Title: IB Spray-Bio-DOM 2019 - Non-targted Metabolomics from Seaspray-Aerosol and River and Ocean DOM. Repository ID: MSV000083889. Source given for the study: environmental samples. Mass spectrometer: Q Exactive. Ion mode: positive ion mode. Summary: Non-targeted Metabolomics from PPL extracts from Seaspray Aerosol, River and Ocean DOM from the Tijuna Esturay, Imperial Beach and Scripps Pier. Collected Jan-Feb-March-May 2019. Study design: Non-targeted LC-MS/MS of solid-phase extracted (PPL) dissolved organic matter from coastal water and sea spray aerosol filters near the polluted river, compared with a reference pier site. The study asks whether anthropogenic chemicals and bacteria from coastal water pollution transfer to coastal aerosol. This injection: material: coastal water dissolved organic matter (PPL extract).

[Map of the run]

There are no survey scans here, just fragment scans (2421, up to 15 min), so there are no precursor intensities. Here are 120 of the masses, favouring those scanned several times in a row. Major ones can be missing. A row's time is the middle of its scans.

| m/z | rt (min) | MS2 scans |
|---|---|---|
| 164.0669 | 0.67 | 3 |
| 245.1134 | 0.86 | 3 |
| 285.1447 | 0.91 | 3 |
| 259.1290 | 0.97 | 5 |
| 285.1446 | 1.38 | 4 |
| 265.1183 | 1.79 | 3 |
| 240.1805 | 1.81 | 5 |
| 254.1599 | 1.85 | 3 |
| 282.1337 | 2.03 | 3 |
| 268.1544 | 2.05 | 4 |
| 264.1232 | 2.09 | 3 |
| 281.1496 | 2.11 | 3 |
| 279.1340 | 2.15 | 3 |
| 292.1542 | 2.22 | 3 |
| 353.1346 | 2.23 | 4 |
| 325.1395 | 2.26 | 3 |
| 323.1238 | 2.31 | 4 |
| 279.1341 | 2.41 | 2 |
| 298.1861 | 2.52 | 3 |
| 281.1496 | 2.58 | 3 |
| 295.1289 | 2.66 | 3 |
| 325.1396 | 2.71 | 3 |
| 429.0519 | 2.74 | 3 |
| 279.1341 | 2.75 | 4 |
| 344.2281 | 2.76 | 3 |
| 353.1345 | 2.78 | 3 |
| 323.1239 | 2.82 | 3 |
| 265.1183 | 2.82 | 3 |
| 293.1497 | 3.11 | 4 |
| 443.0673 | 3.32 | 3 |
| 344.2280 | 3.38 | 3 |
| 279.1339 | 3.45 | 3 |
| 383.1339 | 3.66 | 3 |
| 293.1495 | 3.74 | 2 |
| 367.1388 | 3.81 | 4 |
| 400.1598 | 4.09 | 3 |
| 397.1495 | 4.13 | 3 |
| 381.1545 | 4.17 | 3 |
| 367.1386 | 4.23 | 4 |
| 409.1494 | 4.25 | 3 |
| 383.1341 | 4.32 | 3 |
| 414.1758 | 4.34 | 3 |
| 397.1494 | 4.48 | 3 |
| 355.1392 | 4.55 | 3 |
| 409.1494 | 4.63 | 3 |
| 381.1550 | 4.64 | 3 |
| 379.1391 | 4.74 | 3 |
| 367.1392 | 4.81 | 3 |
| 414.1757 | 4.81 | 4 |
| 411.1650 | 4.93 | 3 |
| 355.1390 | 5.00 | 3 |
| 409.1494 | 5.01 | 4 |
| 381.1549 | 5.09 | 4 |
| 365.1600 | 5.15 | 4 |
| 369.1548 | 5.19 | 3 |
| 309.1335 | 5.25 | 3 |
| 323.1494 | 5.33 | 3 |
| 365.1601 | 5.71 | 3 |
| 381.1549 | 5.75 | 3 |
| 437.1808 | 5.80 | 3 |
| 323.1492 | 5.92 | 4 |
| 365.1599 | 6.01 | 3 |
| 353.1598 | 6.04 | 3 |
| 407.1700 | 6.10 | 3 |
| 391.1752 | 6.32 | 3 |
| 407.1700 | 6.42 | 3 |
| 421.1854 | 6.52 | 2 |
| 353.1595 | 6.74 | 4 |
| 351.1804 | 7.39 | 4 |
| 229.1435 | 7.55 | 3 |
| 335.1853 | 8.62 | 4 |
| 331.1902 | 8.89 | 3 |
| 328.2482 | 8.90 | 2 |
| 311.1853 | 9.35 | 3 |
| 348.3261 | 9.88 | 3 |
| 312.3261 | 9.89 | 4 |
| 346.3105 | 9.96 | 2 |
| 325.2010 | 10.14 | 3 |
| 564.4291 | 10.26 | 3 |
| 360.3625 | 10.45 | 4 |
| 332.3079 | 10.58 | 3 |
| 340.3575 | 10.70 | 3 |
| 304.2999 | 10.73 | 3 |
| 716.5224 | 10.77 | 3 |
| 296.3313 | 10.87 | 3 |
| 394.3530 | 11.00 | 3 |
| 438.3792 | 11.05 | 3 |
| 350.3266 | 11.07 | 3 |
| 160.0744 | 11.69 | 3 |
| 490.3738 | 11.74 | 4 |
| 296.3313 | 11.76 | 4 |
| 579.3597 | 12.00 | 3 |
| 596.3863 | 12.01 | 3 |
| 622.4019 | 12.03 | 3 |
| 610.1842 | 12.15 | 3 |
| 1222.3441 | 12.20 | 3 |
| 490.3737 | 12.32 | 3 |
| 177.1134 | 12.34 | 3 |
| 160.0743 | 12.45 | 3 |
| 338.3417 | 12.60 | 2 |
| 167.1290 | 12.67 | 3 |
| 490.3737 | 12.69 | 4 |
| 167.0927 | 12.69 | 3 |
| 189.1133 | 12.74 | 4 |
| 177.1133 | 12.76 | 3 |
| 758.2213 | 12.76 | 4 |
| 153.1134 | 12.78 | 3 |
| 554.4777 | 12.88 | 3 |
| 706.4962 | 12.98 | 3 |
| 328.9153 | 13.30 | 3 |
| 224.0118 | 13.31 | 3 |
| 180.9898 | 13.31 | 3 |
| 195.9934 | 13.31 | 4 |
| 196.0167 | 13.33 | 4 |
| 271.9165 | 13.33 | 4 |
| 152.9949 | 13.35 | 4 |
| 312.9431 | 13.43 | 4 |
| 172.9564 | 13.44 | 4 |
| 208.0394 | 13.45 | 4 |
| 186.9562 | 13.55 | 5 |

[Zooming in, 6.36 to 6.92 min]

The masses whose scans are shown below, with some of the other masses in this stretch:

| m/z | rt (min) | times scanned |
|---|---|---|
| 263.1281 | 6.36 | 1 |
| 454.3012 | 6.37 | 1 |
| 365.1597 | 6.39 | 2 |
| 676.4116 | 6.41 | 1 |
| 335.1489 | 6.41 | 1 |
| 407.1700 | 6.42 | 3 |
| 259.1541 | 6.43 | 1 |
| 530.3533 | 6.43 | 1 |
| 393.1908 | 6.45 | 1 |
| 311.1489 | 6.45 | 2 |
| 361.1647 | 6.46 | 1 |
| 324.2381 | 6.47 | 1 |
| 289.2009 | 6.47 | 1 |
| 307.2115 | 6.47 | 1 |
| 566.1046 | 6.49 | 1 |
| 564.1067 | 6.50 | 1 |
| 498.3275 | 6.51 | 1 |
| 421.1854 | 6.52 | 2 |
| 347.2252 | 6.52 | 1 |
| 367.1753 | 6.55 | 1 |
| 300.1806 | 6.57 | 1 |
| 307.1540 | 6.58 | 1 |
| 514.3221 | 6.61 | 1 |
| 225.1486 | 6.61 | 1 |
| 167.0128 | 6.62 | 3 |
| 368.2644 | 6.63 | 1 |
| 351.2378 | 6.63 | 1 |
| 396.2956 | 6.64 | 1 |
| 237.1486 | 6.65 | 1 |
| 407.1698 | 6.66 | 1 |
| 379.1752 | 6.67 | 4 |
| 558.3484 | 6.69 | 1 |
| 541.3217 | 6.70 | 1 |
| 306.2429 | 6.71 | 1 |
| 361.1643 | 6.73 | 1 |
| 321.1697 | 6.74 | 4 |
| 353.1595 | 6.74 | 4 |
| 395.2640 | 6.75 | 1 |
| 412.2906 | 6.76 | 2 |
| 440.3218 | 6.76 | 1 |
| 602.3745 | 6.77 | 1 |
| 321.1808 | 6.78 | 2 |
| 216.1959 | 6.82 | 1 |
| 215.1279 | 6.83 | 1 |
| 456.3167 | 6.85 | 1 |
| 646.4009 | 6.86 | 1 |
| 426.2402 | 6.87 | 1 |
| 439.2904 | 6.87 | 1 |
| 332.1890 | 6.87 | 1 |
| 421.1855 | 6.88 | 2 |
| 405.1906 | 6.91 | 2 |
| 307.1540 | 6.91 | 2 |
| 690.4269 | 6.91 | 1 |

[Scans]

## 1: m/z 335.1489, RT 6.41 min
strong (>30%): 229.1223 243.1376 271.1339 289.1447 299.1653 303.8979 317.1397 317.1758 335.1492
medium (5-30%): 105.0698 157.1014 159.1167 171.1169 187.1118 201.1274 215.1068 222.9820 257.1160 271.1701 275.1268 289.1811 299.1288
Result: The ion is C18H23O6+. (p = 0.95).
Peaks:
  m/z 335.1492 C18H23O6+ (precursor)
  m/z 299.1288 C18H19O4+
  m/z 271.1339 C17H19O3+
  m/z 243.1376 C16H19O2+
  m/z 229.1223 C15H17O2+
  m/z 215.1068 C14H15O2+
  m/z 201.1274 C14H17O+
  m/z 187.1118 C13H15O+
  m/z 171.1169 C13H15+
  m/z 159.1167 C12H15+
  m/z 157.1014 C12H13+
  m/z 105.0698 C8H9+

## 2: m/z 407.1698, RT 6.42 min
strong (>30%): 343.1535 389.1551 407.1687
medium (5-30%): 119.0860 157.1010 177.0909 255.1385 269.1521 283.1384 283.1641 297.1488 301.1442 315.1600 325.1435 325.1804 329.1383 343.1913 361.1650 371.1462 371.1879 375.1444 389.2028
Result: Ion C21H27O8+, likely [M+H]+ of C21H26O8; structure open. (p = 0.82).
Peaks:
  m/z 407.1687 C21H27O8+ (precursor)
  m/z 375.1444 C20H23O7+
  m/z 361.1650 C20H25O6+
  m/z 343.1535 C20H23O5+
  m/z 329.1383 C19H21O5+
  m/z 325.1435 C20H21O4+
  m/z 315.1600 C19H23O4+
  m/z 301.1442 C18H21O4+
  m/z 297.1488 C19H21O3+
  m/z 255.1385 C17H19O2+
  m/z 177.0909 C11H13O2+
  m/z 157.1010 C12H13+
  m/z 119.0860 C9H11+

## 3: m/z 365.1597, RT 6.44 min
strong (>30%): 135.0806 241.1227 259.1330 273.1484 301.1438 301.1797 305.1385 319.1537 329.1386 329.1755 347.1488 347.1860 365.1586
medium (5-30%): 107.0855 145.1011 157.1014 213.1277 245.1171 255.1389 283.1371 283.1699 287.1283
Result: Ion C19H25O7+, likely [M+H]+ of C19H24O7; structure open. (p = 0.87).
Peaks:
  m/z 365.1586 C19H25O7+ (precursor)
  m/z 347.1488 C19H23O6+
  m/z 329.1386 C19H21O5+
  m/z 319.1537 C18H23O5+
  m/z 305.1385 C17H21O5+
  m/z 301.1438 C18H21O4+
  m/z 287.1283 C17H19O4+
  m/z 273.1484 C17H21O3+
  m/z 259.1330 C16H19O3+
  m/z 255.1389 C17H19O2+
  m/z 245.1171 C15H17O3+
  m/z 241.1227 C16H17O2+
  m/z 213.1277 C15H17O+
  m/z 157.1014 C12H13+
  m/z 145.1011 C11H13+
  m/z 135.0806 C9H11O+
  m/z 107.0855 C8H11+

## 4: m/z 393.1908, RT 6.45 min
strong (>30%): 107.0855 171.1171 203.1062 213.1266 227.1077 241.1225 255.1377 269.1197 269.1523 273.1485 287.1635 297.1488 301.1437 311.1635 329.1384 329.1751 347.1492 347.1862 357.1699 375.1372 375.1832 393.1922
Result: Ion C21H29O7+, likely [M+H]+ of C21H28O7; structure open. (p = 0.88).
Peaks:
  m/z 393.1922 C21H29O7+ (precursor)
  m/z 357.1699 C21H25O5+
  m/z 347.1862 C20H27O5+
  m/z 347.1492 C19H23O6+
  m/z 329.1751 C20H25O4+
  m/z 329.1384 C19H21O5+
  m/z 311.1635 C20H23O3+
  m/z 301.1437 C18H21O4+
  m/z 297.1488 C19H21O3+
  m/z 287.1635 C18H23O3+
  m/z 273.1485 C17H21O3+
  m/z 255.1377 C17H19O2+
  m/z 241.1225 C16H17O2+
  m/z 227.1077 C15H15O2+
  m/z 213.1266 C15H17O+
  m/z 203.1062 C13H15O2+
  m/z 171.1171 C13H15+
  m/z 107.0855 C8H11+

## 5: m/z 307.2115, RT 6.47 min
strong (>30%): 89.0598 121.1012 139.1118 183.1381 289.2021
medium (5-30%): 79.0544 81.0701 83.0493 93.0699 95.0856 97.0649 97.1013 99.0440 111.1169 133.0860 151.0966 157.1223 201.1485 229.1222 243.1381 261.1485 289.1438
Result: Ion C15H31O6+, likely [M+H]+ of C15H30O6; structure open. (p = 1.00).
Peaks:
  m/z 289.2021 C15H29O5+
  m/z 201.1485 C11H21O3+
  m/z 157.1223 C9H17O2+
  m/z 151.0966 C6H15O4+
  m/z 139.1118 C9H15O+
  m/z 133.0860 C6H13O3+
  m/z 121.1012 C9H13+
  m/z 111.1169 C8H15+
  m/z 99.0440 C5H7O2+
  m/z 97.1013 C7H13+
  m/z 97.0649 C6H9O+
  m/z 95.0856 C7H11+
  m/z 93.0699 C7H9+
  m/z 89.0598 C4H9O2+
  m/z 83.0493 C5H7O+
  m/z 81.0701 C6H9+
  m/z 79.0544 C6H7+

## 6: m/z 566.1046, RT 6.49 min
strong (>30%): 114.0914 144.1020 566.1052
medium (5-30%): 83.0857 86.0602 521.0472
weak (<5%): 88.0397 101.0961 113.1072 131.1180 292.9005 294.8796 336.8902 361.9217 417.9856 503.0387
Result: Low-mass fragments fit 144.1020 C7H14NO2+, 114.0914 C6H12NO+, 86.0602 C4H8NO+, 83.0857 C6H11+.

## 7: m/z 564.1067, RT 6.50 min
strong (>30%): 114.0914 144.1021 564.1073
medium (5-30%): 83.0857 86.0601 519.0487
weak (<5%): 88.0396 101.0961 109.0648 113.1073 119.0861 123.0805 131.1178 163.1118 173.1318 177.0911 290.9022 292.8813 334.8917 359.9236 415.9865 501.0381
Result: Low-mass fragments fit 144.1021 C7H14NO2+, 114.0914 C6H12NO+, 86.0601 C4H8NO+, 83.0857 C6H11+.

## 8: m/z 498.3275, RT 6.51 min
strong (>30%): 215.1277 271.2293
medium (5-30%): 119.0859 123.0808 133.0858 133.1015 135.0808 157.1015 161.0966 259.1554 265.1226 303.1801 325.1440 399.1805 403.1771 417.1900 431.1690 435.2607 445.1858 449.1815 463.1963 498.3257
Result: Best ion formula, uncertain: C23H48NO10+. A better scan would help confirm this. (p = 0.75).
Peaks:
  m/z 498.3257 C23H48NO10+ (precursor)
  m/z 271.2293 C19H29N+•
  m/z 265.1226 C18H17O2+
  m/z 215.1277 C11H19O4+
  m/z 161.0966 C11H13O+
  m/z 157.1015 C12H13+
  m/z 135.0808 C9H11O+
  m/z 133.1015 C10H13+
  m/z 133.0858 C6H13O3+
  m/z 123.0808 C8H11O+
  m/z 119.0859 C9H11+

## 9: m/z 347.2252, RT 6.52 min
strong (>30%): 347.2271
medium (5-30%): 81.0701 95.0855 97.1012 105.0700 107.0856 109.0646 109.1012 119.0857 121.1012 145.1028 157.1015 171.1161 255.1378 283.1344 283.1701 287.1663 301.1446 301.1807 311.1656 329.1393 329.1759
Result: Low-mass fragments fit 157.1015 C12H13+, 121.1012 C9H13+, 119.0857 C9H11+, 109.1012 C8H13+, 109.0646 C7H9O+, 107.0856 C8H11+, 105.0700 C8H9+, 97.1012 C7H13+, 95.0855 C7H11+, 81.0701 C6H9+.

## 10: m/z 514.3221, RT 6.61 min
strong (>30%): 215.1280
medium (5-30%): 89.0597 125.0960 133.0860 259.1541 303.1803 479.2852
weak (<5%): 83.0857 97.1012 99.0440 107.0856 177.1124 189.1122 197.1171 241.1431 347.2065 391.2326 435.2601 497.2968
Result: Ion C23H48NO11+, likely [M+NH4]+ of C23H44O11; structure open. (p = 0.88).
Peaks:
  m/z 479.2852 C23H43O10+
  m/z 259.1541 C13H23O5+
  m/z 215.1280 C11H19O4+
  m/z 133.0860 C6H13O3+
  m/z 125.0960 C8H13O+
  m/z 97.1012 C7H13+
  m/z 89.0597 C4H9O2+
Chance of each structure for C23H44O11 [M+NH4]+:
  O=C(O)CCCCCCCC(=O)OCCOCCOCCOCCOCCOCCOCCO (in silico) 0.15
  O=C(CCCCCCCC(=O)OCCOCCOCCOCCO)OCCOCCOCCO (in silico) 0.07
  something else 0.78

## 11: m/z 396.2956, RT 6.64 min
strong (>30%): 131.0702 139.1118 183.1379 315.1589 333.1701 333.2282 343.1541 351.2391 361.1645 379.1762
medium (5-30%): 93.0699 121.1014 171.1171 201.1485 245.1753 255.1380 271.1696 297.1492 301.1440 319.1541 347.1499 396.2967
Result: Mass differences fit C2H7N to 351.2391. Low-mass fragments fit 171.1171 C13H15+, 139.1118 C9H15O+, 131.0702 C6H11O3+, 121.1014 C9H13+, 93.0699 C7H9+.

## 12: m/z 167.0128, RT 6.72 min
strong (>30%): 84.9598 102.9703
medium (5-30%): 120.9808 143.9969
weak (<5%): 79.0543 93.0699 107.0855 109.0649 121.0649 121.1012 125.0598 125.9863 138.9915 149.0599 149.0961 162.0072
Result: Reads as inorganic or metal-containing ion. (p = 0.80)

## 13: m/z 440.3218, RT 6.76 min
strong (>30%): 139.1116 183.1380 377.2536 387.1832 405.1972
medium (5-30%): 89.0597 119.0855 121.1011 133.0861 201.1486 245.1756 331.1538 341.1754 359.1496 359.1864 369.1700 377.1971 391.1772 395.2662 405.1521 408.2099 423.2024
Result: Best ion formula, uncertain: C21H46NO8+. The call may need more than this one scan. (p = 0.69).
Peaks:
  m/z 377.2536 C19H37O7+
  m/z 201.1486 C11H21O3+
  m/z 183.1380 C11H19O2+
  m/z 139.1116 C9H15O+
  m/z 133.0861 C6H13O3+
  m/z 121.1011 C9H13+
  m/z 119.0855 C9H11+
  m/z 89.0597 C4H9O2+

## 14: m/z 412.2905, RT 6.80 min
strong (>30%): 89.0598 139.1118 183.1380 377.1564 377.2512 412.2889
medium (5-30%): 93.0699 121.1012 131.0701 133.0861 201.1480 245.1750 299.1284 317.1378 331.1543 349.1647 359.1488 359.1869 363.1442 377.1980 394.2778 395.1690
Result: Ion C19H42NO8+, likely [M+NH4]+ of C19H38O8; structure open. (p = 0.98).
Peaks:
  m/z 412.2889 C19H42NO8+ (precursor)
  m/z 201.1480 C11H21O3+
  m/z 183.1380 C11H19O2+
  m/z 139.1118 C9H15O+
  m/z 133.0861 C6H13O3+
  m/z 131.0701 C6H11O3+
  m/z 121.1012 C9H13+
  m/z 93.0699 C7H9+
  m/z 89.0598 C4H9O2+

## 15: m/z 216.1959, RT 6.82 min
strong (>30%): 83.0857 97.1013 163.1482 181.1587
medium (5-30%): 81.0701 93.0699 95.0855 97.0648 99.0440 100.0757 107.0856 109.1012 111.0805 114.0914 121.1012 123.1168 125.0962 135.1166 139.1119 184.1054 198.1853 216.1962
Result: The ion is C12H26NO2+. (p = 1.00).
Peaks:
  m/z 216.1962 C12H26NO2+ (precursor)
  m/z 198.1853 C12H24NO+
  m/z 181.1587 C12H21O+
  m/z 163.1482 C12H19+
  m/z 139.1119 C9H15O+
  m/z 135.1166 C10H15+
  m/z 123.1168 C9H15+
  m/z 121.1012 C9H13+
  m/z 114.0914 C6H12NO+
  m/z 111.0805 C7H11O+
  m/z 109.1012 C8H13+
  m/z 107.0856 C8H11+
  m/z 100.0757 C5H10NO+
  m/z 99.0440 C5H7O2+
  m/z 97.1013 C7H13+
  m/z 97.0648 C6H9O+
  m/z 95.0855 C7H11+
  m/z 93.0699 C7H9+
  m/z 83.0857 C6H11+
  m/z 81.0701 C6H9+

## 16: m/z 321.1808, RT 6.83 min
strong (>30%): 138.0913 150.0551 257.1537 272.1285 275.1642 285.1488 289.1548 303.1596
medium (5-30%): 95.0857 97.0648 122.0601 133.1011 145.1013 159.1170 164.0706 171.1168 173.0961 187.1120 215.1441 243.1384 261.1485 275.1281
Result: Best ion formula, uncertain: C17H25N2O4+. (p = 0.56).
Peaks:
  m/z 289.1548 C16H21N2O3+
  m/z 275.1281 C16H19O4+
  m/z 272.1285 C16H18NO3+
  m/z 261.1485 C16H21O3+
  m/z 243.1384 C16H19O2+
  m/z 215.1441 C15H19O+
  m/z 187.1120 C13H15O+
  m/z 173.0961 C12H13O+
  m/z 171.1168 C13H15+
  m/z 164.0706 C9H10NO2+
  m/z 159.1170 C12H15+
  m/z 150.0551 C8H8NO2+
  m/z 145.1013 C11H13+
  m/z 138.0913 C8H12NO+
  m/z 133.1011 C10H13+
  m/z 122.0601 C7H8NO+
  m/z 97.0648 C6H9O+
  m/z 95.0857 C7H11+

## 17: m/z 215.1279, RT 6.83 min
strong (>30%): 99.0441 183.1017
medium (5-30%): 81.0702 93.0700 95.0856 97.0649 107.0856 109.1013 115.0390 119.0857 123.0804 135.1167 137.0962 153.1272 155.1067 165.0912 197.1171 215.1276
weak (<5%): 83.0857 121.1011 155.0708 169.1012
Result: The ion is C11H19O4+. (p = 1.00).
Peaks:
  m/z 215.1276 C11H19O4+ (precursor)
  m/z 197.1171 C11H17O3+
  m/z 183.1017 C10H15O3+
  m/z 165.0912 C10H13O2+
  m/z 155.1067 C9H15O2+
  m/z 155.0708 C8H11O3+
  m/z 153.1272 C10H17O+
  m/z 137.0962 C9H13O+
  m/z 135.1167 C10H15+
  m/z 123.0804 C8H11O+
  m/z 121.1011 C9H13+
  m/z 119.0857 C9H11+
  m/z 115.0390 C5H7O3+
  m/z 109.1013 C8H13+
  m/z 107.0856 C8H11+
  m/z 99.0441 C5H7O2+
  m/z 97.0649 C6H9O+
  m/z 95.0856 C7H11+
  m/z 93.0700 C7H9+
  m/z 83.0857 C6H11+
  m/z 81.0702 C6H9+

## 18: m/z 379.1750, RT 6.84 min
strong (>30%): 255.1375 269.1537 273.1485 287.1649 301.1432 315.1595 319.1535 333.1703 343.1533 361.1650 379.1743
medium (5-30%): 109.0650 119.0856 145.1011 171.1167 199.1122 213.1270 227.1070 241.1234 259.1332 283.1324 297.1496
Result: Ion C20H27O7+, likely [M+H]+ of C20H26O7; structure open. (p = 0.91).
Peaks:
  m/z 379.1743 C20H27O7+ (precursor)
  m/z 361.1650 C20H25O6+
  m/z 343.1533 C20H23O5+
  m/z 333.1703 C19H25O5+
  m/z 319.1535 C18H23O5+
  m/z 315.1595 C19H23O4+
  m/z 301.1432 C18H21O4+
  m/z 297.1496 C19H21O3+
  m/z 287.1649 C18H23O3+
  m/z 283.1324 C18H19O3+
  m/z 273.1485 C17H21O3+
  m/z 269.1537 C18H21O2+
  m/z 259.1332 C16H19O3+
  m/z 255.1375 C17H19O2+
  m/z 241.1234 C16H17O2+
  m/z 227.1070 C15H15O2+
  m/z 213.1270 C15H17O+
  m/z 199.1122 C14H15O+
  m/z 171.1167 C13H15+
  m/z 145.1011 C11H13+
  m/z 119.0856 C9H11+
  m/z 109.0650 C7H9O+

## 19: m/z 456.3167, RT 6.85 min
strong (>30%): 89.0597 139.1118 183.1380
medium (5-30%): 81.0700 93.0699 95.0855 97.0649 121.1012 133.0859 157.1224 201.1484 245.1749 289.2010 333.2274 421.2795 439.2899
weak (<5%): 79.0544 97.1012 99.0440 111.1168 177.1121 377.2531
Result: Ion C21H46NO9+, likely [M+NH4]+ of C21H42O9; structure open. (p = 0.99).
Peaks:
  m/z 439.2899 C21H43O9+
  m/z 421.2795 C21H41O8+
  m/z 245.1749 C13H25O4+
  m/z 201.1484 C11H21O3+
  m/z 183.1380 C11H19O2+
  m/z 177.1121 C8H17O4+
  m/z 157.1224 C9H17O2+
  m/z 139.1118 C9H15O+
  m/z 133.0859 C6H13O3+
  m/z 121.1012 C9H13+
  m/z 97.0649 C6H9O+
  m/z 95.0855 C7H11+
  m/z 93.0699 C7H9+
  m/z 89.0597 C4H9O2+
  m/z 81.0700 C6H9+
Chance of each structure for C21H42O9 [M+NH4]+:
  O=C(CCCCCCCCO)OCCOCCOCCOCCOCCOCCO (in silico) 0.07
  O=C(O)CCCCCCCCOCCOCCOCCOCCOCCOCCO (in silico) 0.03
  something else 0.90

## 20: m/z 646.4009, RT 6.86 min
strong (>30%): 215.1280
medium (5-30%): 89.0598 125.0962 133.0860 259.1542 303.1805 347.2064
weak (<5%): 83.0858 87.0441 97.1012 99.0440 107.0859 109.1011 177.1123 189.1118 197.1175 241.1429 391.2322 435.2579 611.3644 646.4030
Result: Ion C29H60NO14+, likely [M+NH4]+ of C29H56O14; structure open. (p = 0.99).
Peaks:
  m/z 646.4030 C29H60NO14+ (precursor)
  m/z 611.3644 C29H55O13+
  m/z 347.2064 C17H31O7+
  m/z 303.1805 C15H27O6+
  m/z 259.1542 C13H23O5+
  m/z 215.1280 C11H19O4+
  m/z 133.0860 C6H13O3+
  m/z 125.0962 C8H13O+
  m/z 97.1012 C7H13+
  m/z 89.0598 C4H9O2+
Chance of each structure for C29H56O14 [M+NH4]+:
  O=C(O)CCCCCCCC(=O)OCCOCCOCCOCCOCCOCCOCCOCCOCCOCCO (in silico) 0.16
  something else 0.84

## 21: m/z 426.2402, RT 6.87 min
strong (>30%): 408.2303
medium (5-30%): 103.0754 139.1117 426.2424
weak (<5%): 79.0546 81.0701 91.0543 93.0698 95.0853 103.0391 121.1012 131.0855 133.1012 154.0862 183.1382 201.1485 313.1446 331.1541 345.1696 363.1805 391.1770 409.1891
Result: Tentatively CC(=CCC1CCCC2(CCCC2C(C)C=CC(O)C=C(Cl)CCO)N1)C(=O)O or a related isomer (C23H36ClNO4, [M+H]+). (p = 0.51).
Peaks:
  m/z 426.2424 C23H37ClNO4+ (precursor)
  m/z 408.2303 C23H35ClNO3+
  m/z 183.1382 C11H19O2+
  m/z 139.1117 C9H15O+
  m/z 103.0754 C5H11O2+
  m/z 103.0391 C4H7O3+
Chance of each structure for C23H36ClNO4 [M+H]+:
  CC(=CCC1CCCC2(CCCC2C(C)C=CC(O)C=C(Cl)CCO)N1)C(=O)O 0.33
  something else 0.67

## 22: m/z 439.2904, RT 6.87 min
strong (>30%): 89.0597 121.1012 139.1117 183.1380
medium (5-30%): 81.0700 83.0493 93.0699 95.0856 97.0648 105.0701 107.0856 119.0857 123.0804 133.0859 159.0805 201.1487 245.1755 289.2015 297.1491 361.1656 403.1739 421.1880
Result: Appears at about the same time as scan 19, and together they fit one molecule, C21H42O9, as [M+NH4]+ there and [M+H]+ here. So this ion is probably C21H43O9+.
Peaks:
  m/z 289.2015 C15H29O5+
  m/z 245.1755 C13H25O4+
  m/z 201.1487 C11H21O3+
  m/z 183.1380 C11H19O2+
  m/z 159.0805 C11H11O+
  m/z 139.1117 C9H15O+
  m/z 133.0859 C6H13O3+
  m/z 123.0804 C8H11O+
  m/z 121.1012 C9H13+
  m/z 119.0857 C9H11+
  m/z 107.0856 C8H11+
  m/z 105.0701 C8H9+
  m/z 97.0648 C6H9O+
  m/z 95.0856 C7H11+
  m/z 93.0699 C7H9+
  m/z 89.0597 C4H9O2+
  m/z 83.0493 C5H7O+
  m/z 81.0700 C6H9+

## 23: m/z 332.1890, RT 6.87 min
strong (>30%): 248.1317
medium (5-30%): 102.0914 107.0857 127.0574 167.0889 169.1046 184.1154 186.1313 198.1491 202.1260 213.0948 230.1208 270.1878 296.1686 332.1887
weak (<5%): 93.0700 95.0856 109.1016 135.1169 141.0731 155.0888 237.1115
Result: Ion C16H30NO4S+, likely [M+H]+ of C16H29NO4S; structure open. (p = 0.90).
Peaks:
  m/z 332.1887 C16H30NO4S+ (precursor)
  m/z 296.1686 C16H26NO2S+
  m/z 270.1878 C15H28NOS+
  m/z 248.1317 C11H22NO3S+
  m/z 230.1208 C11H20NO2S+
  m/z 213.0948 C11H17O2S+
  m/z 202.1260 C10H20NOS+
  m/z 198.1491 C11H20NO2+
  m/z 186.1313 C10H20NS+
  m/z 184.1154 C10H18NS+
  m/z 169.1046 C10H17S+
  m/z 167.0889 C10H15S+
  m/z 141.0731 C8H13S+
  m/z 135.1169 C10H15+
  m/z 127.0574 C7H11S+
  m/z 109.1016 C8H13+
  m/z 107.0857 C8H11+
  m/z 102.0914 C5H12NO+
  m/z 93.0700 C7H9+

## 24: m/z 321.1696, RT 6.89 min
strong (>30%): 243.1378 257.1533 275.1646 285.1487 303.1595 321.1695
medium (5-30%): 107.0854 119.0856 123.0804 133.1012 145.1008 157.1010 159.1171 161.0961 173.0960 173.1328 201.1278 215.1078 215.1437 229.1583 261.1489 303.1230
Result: The ion is C18H25O5+. (p = 1.00).
Peaks:
  m/z 321.1695 C18H25O5+ (precursor)
  m/z 303.1595 C18H23O4+
  m/z 285.1487 C18H21O3+
  m/z 275.1646 C17H23O3+
  m/z 261.1489 C16H21O3+
  m/z 257.1533 C17H21O2+
  m/z 243.1378 C16H19O2+
  m/z 229.1583 C16H21O+
  m/z 215.1437 C15H19O+
  m/z 201.1278 C14H17O+
  m/z 173.1328 C13H17+
  m/z 173.0960 C12H13O+
  m/z 161.0961 C11H13O+
  m/z 159.1171 C12H15+
  m/z 157.1010 C12H13+
  m/z 145.1008 C11H13+
  m/z 133.1012 C10H13+
  m/z 123.0804 C8H11O+
  m/z 119.0856 C9H11+
  m/z 107.0854 C8H11+

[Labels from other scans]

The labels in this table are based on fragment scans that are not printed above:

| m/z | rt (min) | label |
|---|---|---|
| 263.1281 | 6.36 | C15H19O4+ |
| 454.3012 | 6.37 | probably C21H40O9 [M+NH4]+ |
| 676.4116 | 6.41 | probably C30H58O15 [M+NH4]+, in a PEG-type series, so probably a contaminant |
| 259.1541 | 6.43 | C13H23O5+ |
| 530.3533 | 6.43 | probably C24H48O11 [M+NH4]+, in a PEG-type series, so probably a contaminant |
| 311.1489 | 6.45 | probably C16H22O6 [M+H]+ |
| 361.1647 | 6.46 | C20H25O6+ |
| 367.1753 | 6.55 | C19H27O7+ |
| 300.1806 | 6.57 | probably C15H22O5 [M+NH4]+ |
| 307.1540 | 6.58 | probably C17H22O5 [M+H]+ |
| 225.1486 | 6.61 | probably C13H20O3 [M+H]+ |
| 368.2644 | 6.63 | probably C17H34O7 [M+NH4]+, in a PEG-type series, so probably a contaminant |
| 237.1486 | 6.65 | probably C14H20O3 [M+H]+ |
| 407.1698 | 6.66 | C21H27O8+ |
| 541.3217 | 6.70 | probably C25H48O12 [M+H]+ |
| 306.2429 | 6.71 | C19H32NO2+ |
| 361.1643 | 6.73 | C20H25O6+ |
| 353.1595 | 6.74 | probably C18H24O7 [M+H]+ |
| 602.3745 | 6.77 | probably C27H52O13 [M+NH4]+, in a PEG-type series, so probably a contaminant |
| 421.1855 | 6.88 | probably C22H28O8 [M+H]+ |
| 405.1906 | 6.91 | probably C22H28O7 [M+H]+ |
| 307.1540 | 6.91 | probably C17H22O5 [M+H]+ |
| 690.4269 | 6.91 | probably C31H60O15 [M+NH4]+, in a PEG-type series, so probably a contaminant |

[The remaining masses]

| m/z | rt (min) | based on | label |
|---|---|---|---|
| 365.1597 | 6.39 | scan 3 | probably C19H24O7 [M+H]+ |
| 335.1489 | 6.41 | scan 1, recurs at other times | C18H23O6+ (perhaps background, or a peak's tail) |
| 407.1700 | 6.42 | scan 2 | probably C21H26O8 [M+H]+ |
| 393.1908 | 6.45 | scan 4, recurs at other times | probably C21H28O7 [M+H]+ (perhaps background, or a peak's tail) |
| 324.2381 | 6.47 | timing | probably [M+NH4]+ of the molecule that gives 307.2115 (C15H30O6), in a PEG-type series, so probably a contaminant |
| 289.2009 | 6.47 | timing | probably [M+H-H2O]+ of the molecule that gives 307.2115 (C15H30O6), in a PEG-type series, so probably a contaminant |
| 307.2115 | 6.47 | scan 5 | probably C15H30O6 [M+H]+, in a PEG-type series, so probably a contaminant |
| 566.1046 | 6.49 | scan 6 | unlabelled |
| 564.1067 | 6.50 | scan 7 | unlabelled |
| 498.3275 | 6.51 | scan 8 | tentatively C23H48NO10+ |
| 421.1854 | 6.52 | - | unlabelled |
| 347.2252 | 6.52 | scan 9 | unlabelled |
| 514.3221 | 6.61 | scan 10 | probably C23H44O11 [M+NH4]+, in a PEG-type series, so probably a contaminant |
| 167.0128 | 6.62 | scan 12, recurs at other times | probably an inorganic or metal-containing ion (perhaps background, or a peak's tail) |
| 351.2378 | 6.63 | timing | probably [M+H]+ of the molecule that gives 368.2644 (C17H34O7), in a PEG-type series, so probably a contaminant |
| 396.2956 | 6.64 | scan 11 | unlabelled |
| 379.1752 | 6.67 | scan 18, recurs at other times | probably C20H26O7 [M+H]+ (perhaps background, or a peak's tail) |
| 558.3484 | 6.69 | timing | probably [M+NH4]+ of the molecule that gives 541.3217 (C25H48O12) |
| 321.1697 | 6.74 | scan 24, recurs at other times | C18H25O5+ (perhaps background, or a peak's tail) |
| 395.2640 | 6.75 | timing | probably [M+H]+ of the molecule that gives 412.2906 (C19H38O8), in a PEG-type series, so probably a contaminant |
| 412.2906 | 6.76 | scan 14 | probably C19H38O8 [M+NH4]+, in a PEG-type series, so probably a contaminant |
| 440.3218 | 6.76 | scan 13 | tentatively C21H46NO8+ |
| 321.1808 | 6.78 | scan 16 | tentatively C17H25N2O4+ |
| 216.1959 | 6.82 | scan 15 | C12H26NO2+ |
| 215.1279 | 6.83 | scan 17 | C11H19O4+ |
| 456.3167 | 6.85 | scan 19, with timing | probably [M+NH4]+ of the molecule that gives 439.2904 (C21H42O9), in a PEG-type series, so probably a contaminant |
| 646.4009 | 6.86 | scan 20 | probably C29H56O14 [M+NH4]+, in a PEG-type series, so probably a contaminant |
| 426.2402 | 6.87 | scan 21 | tentatively CC(=CCC1CCCC2(CCCC2C(C)C=CC(O)C=C(Cl)CCO)N1)C(=O)O or an isomer, C23H36ClNO4 [M+H]+ |
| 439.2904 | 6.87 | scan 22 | probably C21H42O9 [M+H]+, in a PEG-type series, so probably a contaminant |
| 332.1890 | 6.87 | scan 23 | probably C16H29NO4S [M+H]+ |

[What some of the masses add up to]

- At 6.47 min, 3 masses probably come from one molecule, C15H30O6, in a PEG-type series, so probably a contaminant: 307.2115 [M+H]+, 324.2381 [M+NH4]+ and 289.2009 [M+H-H2O]+.
- At 6.63 min, 2 masses probably come from one molecule, C17H34O7, in a PEG-type series, so probably a contaminant: 368.2644 [M+NH4]+ and 351.2378 [M+H]+.
- At 6.70 min, 2 masses probably come from one molecule, C25H48O12: 541.3217 [M+H]+ and 558.3484 [M+NH4]+.
- At 6.76 min, 2 masses probably come from one molecule, C19H38O8, in a PEG-type series, so probably a contaminant: 412.2906 [M+NH4]+ and 395.2640 [M+H]+.
- At 6.87 min, 2 masses probably come from one molecule, C21H42O9, in a PEG-type series, so probably a contaminant: 439.2904 [M+H]+ and 456.3167 [M+NH4]+.